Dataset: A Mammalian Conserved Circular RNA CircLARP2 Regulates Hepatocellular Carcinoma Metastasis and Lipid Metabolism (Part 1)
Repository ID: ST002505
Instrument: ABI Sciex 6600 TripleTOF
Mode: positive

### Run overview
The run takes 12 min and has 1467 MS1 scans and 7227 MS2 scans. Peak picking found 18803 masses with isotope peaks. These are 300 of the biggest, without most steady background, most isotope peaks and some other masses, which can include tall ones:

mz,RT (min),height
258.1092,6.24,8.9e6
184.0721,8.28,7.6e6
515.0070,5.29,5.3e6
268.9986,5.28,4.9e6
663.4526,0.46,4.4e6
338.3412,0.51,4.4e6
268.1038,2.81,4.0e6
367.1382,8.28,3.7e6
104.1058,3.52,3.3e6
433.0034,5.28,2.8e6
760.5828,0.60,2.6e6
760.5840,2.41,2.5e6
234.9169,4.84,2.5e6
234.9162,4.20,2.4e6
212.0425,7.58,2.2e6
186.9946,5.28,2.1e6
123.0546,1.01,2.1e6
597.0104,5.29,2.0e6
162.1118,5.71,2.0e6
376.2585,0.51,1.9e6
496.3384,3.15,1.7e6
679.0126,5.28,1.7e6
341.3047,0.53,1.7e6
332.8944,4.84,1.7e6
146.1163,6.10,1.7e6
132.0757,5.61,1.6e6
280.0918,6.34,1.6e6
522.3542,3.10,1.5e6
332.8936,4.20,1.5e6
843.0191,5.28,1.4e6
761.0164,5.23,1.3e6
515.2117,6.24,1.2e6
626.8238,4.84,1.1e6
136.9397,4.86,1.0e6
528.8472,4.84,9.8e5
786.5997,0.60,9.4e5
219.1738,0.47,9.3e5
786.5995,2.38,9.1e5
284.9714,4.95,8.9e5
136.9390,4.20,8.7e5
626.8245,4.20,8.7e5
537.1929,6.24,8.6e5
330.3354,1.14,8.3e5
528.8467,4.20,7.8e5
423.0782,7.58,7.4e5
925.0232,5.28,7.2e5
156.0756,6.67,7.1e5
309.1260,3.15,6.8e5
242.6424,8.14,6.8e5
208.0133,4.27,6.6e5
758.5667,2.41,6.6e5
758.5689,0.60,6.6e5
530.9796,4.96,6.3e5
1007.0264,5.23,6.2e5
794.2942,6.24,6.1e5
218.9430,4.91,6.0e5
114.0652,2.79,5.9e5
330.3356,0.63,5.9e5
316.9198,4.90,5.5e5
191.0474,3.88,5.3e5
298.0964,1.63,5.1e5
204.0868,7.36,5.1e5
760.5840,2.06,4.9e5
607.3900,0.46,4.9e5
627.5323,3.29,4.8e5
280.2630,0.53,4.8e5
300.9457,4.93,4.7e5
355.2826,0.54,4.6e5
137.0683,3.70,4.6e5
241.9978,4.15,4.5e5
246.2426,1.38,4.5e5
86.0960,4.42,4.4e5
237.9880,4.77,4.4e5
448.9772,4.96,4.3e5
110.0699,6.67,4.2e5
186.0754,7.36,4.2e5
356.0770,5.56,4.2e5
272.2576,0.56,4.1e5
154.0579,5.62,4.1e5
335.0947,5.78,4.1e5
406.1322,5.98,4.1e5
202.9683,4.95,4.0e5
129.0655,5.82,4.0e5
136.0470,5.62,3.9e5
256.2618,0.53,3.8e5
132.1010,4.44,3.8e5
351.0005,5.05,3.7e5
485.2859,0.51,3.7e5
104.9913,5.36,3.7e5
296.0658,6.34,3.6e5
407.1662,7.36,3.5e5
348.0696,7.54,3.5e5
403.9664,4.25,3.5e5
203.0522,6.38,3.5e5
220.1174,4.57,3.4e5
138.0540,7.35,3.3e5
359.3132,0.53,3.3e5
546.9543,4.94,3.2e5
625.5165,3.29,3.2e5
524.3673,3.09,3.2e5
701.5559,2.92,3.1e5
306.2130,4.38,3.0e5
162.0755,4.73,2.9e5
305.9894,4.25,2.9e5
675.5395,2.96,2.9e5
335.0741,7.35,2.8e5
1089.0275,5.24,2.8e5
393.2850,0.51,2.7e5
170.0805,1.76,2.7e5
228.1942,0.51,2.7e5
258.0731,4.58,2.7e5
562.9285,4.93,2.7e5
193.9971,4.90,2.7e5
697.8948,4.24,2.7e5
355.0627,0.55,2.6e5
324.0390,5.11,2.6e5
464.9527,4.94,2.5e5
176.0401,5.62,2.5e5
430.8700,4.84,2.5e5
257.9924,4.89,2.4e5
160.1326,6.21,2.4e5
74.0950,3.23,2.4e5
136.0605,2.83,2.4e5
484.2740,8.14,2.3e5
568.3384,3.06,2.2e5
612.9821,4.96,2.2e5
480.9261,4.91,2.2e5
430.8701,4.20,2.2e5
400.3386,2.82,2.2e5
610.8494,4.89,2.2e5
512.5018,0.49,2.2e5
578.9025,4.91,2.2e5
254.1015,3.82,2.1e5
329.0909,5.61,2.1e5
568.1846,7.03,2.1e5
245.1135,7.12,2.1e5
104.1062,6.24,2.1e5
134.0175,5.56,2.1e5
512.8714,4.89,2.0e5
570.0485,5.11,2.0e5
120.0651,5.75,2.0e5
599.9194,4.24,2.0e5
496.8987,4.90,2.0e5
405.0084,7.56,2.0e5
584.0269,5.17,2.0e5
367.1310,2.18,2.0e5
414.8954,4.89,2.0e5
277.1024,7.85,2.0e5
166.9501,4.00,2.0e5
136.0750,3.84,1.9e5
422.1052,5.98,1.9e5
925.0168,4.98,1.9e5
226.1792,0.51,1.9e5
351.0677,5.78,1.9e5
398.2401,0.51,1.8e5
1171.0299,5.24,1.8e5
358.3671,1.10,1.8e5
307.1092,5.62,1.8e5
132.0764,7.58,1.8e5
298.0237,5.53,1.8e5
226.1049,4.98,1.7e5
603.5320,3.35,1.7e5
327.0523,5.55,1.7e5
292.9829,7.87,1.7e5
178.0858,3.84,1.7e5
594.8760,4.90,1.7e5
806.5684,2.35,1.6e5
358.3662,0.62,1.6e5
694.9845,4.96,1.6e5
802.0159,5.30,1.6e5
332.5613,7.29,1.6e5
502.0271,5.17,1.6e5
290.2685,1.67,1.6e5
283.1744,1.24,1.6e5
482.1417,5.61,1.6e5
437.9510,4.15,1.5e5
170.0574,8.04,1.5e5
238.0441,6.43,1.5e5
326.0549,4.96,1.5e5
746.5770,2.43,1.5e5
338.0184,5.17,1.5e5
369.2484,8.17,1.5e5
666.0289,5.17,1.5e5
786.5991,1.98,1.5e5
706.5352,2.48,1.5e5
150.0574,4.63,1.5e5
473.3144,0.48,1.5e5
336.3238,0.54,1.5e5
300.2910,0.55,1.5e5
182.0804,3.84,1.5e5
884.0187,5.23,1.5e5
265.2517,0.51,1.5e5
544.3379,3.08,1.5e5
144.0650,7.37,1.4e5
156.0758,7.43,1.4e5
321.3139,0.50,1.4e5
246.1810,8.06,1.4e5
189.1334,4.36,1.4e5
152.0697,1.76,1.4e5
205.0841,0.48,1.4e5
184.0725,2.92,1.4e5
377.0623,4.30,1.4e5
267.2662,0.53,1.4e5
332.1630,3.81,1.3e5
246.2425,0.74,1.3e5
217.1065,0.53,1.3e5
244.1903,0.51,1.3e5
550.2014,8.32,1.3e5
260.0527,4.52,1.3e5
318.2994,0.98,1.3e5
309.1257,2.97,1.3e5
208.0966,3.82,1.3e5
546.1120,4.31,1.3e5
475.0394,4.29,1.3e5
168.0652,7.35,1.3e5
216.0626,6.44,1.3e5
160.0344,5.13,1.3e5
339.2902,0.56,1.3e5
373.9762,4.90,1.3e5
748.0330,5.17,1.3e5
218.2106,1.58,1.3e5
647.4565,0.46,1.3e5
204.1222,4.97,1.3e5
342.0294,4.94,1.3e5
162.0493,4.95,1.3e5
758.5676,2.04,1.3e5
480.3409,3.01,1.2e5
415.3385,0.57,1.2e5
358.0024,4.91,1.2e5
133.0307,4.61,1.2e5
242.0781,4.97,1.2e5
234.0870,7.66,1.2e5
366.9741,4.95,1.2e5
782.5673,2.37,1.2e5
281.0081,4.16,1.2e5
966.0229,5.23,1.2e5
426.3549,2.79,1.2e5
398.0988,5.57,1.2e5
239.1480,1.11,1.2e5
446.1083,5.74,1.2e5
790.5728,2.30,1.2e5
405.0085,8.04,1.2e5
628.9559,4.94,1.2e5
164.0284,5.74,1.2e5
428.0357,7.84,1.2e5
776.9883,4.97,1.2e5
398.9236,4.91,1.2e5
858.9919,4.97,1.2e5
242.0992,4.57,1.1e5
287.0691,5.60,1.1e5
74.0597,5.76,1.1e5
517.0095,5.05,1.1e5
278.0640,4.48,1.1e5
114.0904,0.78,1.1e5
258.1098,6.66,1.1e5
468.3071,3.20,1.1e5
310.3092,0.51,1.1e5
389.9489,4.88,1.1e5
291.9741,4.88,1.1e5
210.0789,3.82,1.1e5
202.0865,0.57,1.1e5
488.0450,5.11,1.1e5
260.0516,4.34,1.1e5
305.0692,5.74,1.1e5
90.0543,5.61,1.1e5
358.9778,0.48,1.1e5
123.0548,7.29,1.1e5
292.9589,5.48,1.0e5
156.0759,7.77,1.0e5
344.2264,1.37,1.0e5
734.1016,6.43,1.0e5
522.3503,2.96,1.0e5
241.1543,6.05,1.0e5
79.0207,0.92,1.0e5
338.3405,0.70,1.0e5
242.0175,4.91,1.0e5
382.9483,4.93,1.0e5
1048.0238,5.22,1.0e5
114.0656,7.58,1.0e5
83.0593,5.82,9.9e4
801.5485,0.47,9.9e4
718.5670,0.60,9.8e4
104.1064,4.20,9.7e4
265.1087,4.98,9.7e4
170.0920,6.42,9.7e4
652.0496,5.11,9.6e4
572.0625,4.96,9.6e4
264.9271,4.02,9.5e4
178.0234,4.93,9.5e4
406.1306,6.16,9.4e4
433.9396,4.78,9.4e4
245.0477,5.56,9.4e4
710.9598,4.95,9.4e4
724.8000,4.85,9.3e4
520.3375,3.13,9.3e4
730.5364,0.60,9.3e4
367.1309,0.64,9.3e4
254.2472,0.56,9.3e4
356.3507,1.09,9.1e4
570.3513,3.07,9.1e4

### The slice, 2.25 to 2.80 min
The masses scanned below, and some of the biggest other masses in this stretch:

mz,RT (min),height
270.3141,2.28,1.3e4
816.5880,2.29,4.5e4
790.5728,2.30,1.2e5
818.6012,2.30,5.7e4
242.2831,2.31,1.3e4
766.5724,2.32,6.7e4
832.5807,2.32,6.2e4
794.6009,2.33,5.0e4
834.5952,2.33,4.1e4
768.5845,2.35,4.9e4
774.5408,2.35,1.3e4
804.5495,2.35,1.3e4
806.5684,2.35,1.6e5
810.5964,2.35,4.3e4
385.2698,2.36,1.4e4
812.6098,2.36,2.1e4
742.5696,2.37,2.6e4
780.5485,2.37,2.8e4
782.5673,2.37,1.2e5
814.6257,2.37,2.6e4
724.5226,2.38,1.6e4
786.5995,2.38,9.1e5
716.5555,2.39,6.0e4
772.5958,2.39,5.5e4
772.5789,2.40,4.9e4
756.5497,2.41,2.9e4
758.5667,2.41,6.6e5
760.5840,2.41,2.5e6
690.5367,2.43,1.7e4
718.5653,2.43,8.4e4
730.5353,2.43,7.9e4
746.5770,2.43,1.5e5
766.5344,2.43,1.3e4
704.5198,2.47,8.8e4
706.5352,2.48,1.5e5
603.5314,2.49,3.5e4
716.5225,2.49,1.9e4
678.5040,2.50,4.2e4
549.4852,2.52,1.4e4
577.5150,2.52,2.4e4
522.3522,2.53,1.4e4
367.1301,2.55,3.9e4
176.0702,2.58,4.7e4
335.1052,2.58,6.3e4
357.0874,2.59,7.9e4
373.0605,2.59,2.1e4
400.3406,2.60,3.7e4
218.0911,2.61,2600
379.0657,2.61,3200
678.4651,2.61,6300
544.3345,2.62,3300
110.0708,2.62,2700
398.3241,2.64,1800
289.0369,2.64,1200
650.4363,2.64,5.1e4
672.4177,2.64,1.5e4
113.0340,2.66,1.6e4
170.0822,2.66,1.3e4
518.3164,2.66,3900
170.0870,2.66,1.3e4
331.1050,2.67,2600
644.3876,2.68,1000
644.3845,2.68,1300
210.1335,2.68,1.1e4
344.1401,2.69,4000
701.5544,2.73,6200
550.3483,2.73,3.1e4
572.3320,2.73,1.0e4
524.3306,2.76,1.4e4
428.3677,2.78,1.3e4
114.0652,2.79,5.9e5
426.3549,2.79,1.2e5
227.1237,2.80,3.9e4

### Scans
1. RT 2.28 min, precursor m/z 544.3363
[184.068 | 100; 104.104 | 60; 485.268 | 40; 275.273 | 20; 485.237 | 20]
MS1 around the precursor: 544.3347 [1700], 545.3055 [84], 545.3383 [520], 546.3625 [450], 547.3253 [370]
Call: The ion is C26H52NNaO7P+. This ion alone may not settle the call.

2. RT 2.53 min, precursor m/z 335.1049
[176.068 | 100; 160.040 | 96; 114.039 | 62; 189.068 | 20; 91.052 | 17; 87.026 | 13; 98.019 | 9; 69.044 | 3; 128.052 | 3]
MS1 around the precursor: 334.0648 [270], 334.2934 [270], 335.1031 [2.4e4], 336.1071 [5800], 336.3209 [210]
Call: Level 2: Penicillin G | C16H18N2O4S | [M+H]+ | CC1(C)SC2C(N=C(O)Cc3ccccc3)C(=O)N2C1C(=O)O.
Peak assignments:
69.044: C3H5N2+
87.026: C4H7S+
128.052: C6H10NS+
160.040: C9H6NO2+

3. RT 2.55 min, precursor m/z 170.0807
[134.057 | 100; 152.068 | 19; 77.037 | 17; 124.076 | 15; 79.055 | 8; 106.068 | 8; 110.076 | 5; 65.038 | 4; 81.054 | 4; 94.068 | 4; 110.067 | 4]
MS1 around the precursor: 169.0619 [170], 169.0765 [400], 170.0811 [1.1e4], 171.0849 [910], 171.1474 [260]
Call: The ion is C8H12NO3+. A better scan would help confirm this.

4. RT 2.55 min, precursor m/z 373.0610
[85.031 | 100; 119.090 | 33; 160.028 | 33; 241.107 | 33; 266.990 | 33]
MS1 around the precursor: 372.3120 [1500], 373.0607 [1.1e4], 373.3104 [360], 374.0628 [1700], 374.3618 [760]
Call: Elutes with scan 2, and the two masses fit one molecule, C16H18N2O4S, as [M+H]+ there and [M+K]+ here. That would make the ion C16H18KN2O4S+.

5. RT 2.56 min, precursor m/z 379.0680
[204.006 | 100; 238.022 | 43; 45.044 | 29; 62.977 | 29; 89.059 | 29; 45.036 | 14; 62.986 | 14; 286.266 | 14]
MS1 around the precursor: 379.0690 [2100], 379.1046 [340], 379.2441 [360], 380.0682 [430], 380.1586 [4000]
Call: Small ions: 89.059 C4H9O2+. Candidate ion formulas, none certain: C13H16N4NaO6S+, score 0.16. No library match.

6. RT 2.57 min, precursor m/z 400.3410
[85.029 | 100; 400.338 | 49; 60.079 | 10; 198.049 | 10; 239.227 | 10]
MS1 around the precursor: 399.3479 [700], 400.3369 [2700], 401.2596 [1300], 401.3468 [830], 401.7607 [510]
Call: The ion is C23H46NO4+. Likely class: Fatty Acyls.
Peak assignments:
85.029: C4H5O2+
400.338: C23H46NO4+ (precursor)

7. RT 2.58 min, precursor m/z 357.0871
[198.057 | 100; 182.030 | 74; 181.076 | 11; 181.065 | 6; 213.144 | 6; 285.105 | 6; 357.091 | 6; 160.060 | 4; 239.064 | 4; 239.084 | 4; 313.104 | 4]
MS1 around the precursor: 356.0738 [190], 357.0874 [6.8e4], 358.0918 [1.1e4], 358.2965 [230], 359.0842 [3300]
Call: Elutes with scan 2, and the two masses fit one molecule, C16H18N2O4S, as [M+H]+ there and [M+Na]+ here. [M+Na]+ of C16H18N2O4S; probably Penicillin G, CC1(C)SC2C(NC(=O)Cc3ccccc3)C(=O)N2C1C(=O)O or a near isomer. Likely class: Peptidomimetics. This ion alone may not settle the call.
Peak assignments:
160.060: C6H10NO4+
239.064: C14H11N2S+
357.091: C16H18N2NaO4S+ (precursor)

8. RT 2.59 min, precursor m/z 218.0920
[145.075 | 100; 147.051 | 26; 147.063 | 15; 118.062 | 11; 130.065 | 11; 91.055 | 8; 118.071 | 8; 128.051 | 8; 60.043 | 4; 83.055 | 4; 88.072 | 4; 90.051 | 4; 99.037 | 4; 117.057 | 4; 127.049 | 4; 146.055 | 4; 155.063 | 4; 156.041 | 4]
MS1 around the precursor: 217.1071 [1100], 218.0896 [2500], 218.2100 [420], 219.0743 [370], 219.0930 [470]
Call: Tentative composition C11H12N3O2+. The call may need more than this one scan.
Peak assignments:
91.055: C7H7+
130.065: C9H8N+
145.075: C9H9N2+

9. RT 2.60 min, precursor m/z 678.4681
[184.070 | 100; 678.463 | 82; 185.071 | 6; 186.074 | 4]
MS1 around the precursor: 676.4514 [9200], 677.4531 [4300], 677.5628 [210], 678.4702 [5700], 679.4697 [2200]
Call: The ion is C35H69NO9P+.

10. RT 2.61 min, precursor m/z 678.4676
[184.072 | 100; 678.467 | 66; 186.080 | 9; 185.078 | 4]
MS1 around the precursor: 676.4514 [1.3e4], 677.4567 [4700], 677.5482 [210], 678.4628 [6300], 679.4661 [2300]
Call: Likely the lipid PC 27:1;O (C35H68NO9P, [M+H]+).
Peak assignments:
184.072: C5H15NO4P+
678.467: C35H69NO9P+ (precursor)

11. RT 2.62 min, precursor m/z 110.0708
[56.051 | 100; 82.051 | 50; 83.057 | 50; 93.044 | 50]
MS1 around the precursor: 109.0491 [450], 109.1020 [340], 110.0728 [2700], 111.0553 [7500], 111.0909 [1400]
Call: Likely formula C5H7N3 ([M+H]+, ion C5H8N3+).

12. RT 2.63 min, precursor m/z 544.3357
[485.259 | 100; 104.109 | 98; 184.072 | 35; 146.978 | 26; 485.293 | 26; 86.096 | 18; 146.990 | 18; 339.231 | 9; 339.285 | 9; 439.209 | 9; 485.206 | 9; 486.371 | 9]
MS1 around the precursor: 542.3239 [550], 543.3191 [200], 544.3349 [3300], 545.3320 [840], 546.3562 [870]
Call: The ion is C26H52NNaO7P+. A better scan would help confirm this. Much of the strong signal is not assigned to this ion.

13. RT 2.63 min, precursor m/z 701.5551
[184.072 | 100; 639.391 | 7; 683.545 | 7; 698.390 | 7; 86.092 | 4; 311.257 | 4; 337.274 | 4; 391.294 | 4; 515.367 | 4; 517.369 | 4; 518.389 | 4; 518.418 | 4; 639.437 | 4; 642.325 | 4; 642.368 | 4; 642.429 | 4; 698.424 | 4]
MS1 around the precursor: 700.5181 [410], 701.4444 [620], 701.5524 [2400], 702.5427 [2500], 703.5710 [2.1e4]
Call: sphingomyelin; SM 34:2;O2; C39H77N2O6P; [M+H]+.
Peak assignments:
184.072: C5H15NO4P+
683.545: C39H76N2O5P+

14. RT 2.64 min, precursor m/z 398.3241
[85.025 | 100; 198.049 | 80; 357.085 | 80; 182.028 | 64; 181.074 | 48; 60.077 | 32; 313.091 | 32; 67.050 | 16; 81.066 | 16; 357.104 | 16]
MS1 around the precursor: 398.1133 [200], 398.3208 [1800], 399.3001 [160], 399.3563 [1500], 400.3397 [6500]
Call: The ion is C23H44NO4+. A better scan would help confirm this. Much of the strong signal is not assigned to this ion.

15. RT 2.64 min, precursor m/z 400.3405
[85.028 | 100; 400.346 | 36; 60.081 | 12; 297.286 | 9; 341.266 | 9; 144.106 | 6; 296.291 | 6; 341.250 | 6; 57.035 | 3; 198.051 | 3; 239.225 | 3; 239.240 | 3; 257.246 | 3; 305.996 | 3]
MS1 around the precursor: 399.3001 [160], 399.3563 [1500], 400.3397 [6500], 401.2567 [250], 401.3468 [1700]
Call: The ion is C23H46NO4+. Likely class: Fatty Acyls.
Peak assignments:
60.081: C3H10N+
85.028: C4H5O2+
341.266: C20H37O4+
400.346: C23H46NO4+ (precursor)

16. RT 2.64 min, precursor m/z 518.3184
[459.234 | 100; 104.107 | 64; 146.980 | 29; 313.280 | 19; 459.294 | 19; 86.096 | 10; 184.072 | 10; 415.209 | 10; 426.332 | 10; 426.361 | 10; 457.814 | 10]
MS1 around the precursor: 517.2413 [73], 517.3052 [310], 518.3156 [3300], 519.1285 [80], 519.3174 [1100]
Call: Tentative composition C24H50NNaO7P+. A better scan would help confirm this.

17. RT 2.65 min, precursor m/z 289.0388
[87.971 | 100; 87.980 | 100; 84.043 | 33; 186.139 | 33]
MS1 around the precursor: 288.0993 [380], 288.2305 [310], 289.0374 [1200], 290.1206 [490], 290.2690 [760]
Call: Likely inorganic or metal-containing ion.

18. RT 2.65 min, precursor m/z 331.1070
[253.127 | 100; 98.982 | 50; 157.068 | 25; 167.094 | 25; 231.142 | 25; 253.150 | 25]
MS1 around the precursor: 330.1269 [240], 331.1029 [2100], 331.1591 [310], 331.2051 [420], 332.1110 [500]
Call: The ion is C15H20N2NaO3S+. This ion alone may not settle the call. Much of the strong signal is not assigned to this ion.

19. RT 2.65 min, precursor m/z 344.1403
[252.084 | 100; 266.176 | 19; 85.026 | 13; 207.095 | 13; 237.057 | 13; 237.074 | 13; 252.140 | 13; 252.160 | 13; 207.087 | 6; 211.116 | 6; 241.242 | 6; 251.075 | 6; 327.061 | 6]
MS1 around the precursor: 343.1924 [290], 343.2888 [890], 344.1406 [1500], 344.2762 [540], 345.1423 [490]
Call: Candidate ion formulas, none certain: C18H22N3O2S+, score 0.18. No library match.

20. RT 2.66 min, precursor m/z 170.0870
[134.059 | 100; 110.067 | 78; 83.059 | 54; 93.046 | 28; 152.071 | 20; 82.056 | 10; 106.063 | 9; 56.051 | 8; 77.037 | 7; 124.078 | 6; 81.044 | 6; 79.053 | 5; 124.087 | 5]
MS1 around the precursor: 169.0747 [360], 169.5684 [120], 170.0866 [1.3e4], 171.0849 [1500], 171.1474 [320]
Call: Neutral losses: C2H4O2 to 110.067. No confident formula. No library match.

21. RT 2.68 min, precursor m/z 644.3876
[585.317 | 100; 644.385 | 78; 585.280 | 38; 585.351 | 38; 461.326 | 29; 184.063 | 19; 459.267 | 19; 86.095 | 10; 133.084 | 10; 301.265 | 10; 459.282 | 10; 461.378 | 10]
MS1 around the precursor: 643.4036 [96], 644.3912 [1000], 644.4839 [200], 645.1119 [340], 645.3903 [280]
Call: The ion is C31H60NNaO9P+. This ion alone may not settle the call.
Peak assignments:
459.267: C20H44O9P+
585.317: C28H51NaO9P+
644.385: C31H60NNaO9P+ (precursor)

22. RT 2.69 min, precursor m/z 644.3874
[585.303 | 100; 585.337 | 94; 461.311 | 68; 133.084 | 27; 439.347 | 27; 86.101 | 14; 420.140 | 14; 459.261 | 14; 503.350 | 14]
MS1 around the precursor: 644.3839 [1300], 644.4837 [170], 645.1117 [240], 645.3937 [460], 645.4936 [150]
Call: The ion is C31H60NNaO9P+. This ion alone may not settle the call.

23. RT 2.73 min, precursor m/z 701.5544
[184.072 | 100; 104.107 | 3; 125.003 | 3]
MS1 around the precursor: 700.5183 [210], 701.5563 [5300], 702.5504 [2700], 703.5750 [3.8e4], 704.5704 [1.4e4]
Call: SM 34:2;O2, C39H77N2O6P, [M+H]+; sphingomyelin by its class-specific fragments.
Peak assignments:
184.072: C5H15NO4P+

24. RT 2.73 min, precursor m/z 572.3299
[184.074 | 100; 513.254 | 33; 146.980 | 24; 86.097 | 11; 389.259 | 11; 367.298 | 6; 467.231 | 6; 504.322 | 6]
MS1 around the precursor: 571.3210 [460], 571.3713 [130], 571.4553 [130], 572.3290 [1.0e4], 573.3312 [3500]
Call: The ion is C27H52NNaO8P+. Likely class: Glycerophospholipids.
Peak assignments:
86.097: C5H12N+
513.254: C24H43NaO8P+

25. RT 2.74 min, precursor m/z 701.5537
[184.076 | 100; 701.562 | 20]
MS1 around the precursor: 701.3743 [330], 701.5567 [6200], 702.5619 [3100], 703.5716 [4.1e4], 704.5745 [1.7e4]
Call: Likely formula C39H77N2O6P ([M+H]+, ion C39H78N2O6P+). Likely class: Sphingolipids.
Peak assignments:
184.076: C12H10NO+
701.562: C39H78N2O6P+ (precursor)

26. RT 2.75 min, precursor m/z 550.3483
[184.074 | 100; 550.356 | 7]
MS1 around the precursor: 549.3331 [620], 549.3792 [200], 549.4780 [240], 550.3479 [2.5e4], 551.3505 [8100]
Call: The ion is C27H53NO8P+. Likely class: Glycerophospholipids.
Ranked candidates for C27H53NO8P [M+H]+:
0.07 CCCCCCCCC=CCCCCCCCC(=O)OC(COC=O)COP(=O)(O)OCC[N+](C)(C)C
0.06 CCCCCCCCC=CCCCCCCCC(=O)OCC(COP(=O)(O)OCC[N+](C)(C)C)OC=O
0.87 other

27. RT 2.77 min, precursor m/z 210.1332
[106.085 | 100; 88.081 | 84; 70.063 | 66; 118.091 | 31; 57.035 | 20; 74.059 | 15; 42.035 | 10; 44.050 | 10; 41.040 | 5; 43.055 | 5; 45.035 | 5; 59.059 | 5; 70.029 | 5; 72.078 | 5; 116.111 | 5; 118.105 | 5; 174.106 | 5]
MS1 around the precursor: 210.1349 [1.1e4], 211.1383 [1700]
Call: [M+H]+ of C8H19NO5, probably bis-tris, OCCN(CCO)C(CO)(CO)CO.

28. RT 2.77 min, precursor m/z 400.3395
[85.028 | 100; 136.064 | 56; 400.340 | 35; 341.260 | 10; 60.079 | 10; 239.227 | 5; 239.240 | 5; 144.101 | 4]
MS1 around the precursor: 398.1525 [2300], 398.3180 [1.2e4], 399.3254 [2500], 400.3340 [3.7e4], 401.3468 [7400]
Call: The ion is C23H46NO4+. A better scan would help confirm this.
Peak assignments:
85.028: C4H5O2+
400.340: C23H46NO4+ (precursor)

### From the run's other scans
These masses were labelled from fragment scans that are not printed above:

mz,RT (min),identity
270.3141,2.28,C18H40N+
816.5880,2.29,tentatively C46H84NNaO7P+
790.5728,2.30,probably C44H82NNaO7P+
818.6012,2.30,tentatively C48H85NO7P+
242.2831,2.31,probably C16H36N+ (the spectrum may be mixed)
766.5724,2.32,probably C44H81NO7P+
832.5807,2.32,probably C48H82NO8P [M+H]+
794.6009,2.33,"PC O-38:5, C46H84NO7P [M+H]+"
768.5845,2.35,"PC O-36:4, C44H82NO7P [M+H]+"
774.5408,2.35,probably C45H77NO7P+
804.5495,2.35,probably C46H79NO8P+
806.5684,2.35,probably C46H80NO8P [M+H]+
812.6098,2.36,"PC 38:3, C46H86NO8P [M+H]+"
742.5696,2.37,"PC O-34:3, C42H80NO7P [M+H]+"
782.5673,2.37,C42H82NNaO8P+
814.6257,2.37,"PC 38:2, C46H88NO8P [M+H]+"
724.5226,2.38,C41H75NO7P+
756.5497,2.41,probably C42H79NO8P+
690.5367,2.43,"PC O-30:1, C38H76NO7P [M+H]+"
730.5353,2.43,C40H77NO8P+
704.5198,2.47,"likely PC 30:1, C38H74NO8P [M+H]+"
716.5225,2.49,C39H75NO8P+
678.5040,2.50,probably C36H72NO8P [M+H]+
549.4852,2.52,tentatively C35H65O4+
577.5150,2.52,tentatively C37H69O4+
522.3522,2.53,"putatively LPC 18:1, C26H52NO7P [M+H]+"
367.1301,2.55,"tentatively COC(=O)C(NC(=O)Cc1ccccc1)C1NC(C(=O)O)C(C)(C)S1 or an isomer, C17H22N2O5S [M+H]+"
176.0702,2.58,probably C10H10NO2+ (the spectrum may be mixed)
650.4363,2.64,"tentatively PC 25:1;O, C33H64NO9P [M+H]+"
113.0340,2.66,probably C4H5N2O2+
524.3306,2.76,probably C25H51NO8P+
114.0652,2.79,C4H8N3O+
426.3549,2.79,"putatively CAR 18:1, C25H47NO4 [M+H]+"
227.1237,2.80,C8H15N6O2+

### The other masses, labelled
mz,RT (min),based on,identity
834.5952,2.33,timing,probably [M+Na]+ of the molecule that gives 812.6098 (PC 38:3)
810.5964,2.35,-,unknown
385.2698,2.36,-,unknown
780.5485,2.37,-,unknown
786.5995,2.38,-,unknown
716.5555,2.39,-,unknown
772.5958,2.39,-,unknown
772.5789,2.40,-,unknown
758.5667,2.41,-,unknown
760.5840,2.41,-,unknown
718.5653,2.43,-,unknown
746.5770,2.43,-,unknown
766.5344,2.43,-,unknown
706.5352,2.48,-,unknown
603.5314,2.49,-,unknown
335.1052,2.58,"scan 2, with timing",probably [M+H]+ of the molecule that gives 357.0874 (likely Penicillin G or an isomer)
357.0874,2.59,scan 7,"likely Penicillin G or an isomer, C16H18N2O4S [M+Na]+"
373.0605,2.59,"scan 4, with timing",probably [M+K]+ of the molecule that gives 357.0874 (likely Penicillin G or an isomer)
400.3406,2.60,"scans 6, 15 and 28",C23H46NO4+
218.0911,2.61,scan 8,tentatively C11H12N3O2+
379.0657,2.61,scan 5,unknown
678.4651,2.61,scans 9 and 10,"likely PC 27:1;O, C35H68NO9P [M+H]+"
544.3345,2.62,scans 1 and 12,probably C26H52NNaO7P+
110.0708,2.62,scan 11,probably C5H7N3 [M+H]+
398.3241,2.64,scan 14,probably C23H44NO4+ (the spectrum may be mixed)
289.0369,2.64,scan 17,probably an inorganic or metal-containing ion
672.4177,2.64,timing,probably [M+Na]+ of the molecule that gives 650.4363 (tentatively PC 25:1;O)
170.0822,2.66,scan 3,probably C8H12NO3+
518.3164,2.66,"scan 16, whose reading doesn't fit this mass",unknown
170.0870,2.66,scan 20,unknown
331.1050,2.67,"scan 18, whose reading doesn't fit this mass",unknown
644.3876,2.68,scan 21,probably C31H60NNaO9P+
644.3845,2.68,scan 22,probably C31H60NNaO9P+
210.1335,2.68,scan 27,"likely bis-tris, C8H19NO5 [M+H]+, usually a lab contaminant"
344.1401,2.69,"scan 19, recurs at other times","unknown (perhaps background, or a peak's tail)"
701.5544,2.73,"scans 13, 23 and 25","SM 34:2;O2, C39H77N2O6P [M+H]+"
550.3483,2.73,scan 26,C27H53NO8P+
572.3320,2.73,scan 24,C27H52NNaO8P+
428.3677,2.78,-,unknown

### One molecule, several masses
- At 2.36 min, 2 masses probably come from one molecule, PC 38:3 (C46H86NO8P): 812.6098 [M+H]+ and 834.5952 [M+Na]+.
- At 2.59 min, 3 masses probably come from one molecule, likely Penicillin G or an isomer (C16H18N2O4S): 357.0874 [M+Na]+, 335.1052 [M+H]+ and 373.0605 [M+K]+.
- At 2.64 min, 2 masses probably come from one molecule, tentatively PC 25:1;O (C33H64NO9P): 650.4363 [M+H]+ and 672.4177 [M+Na]+.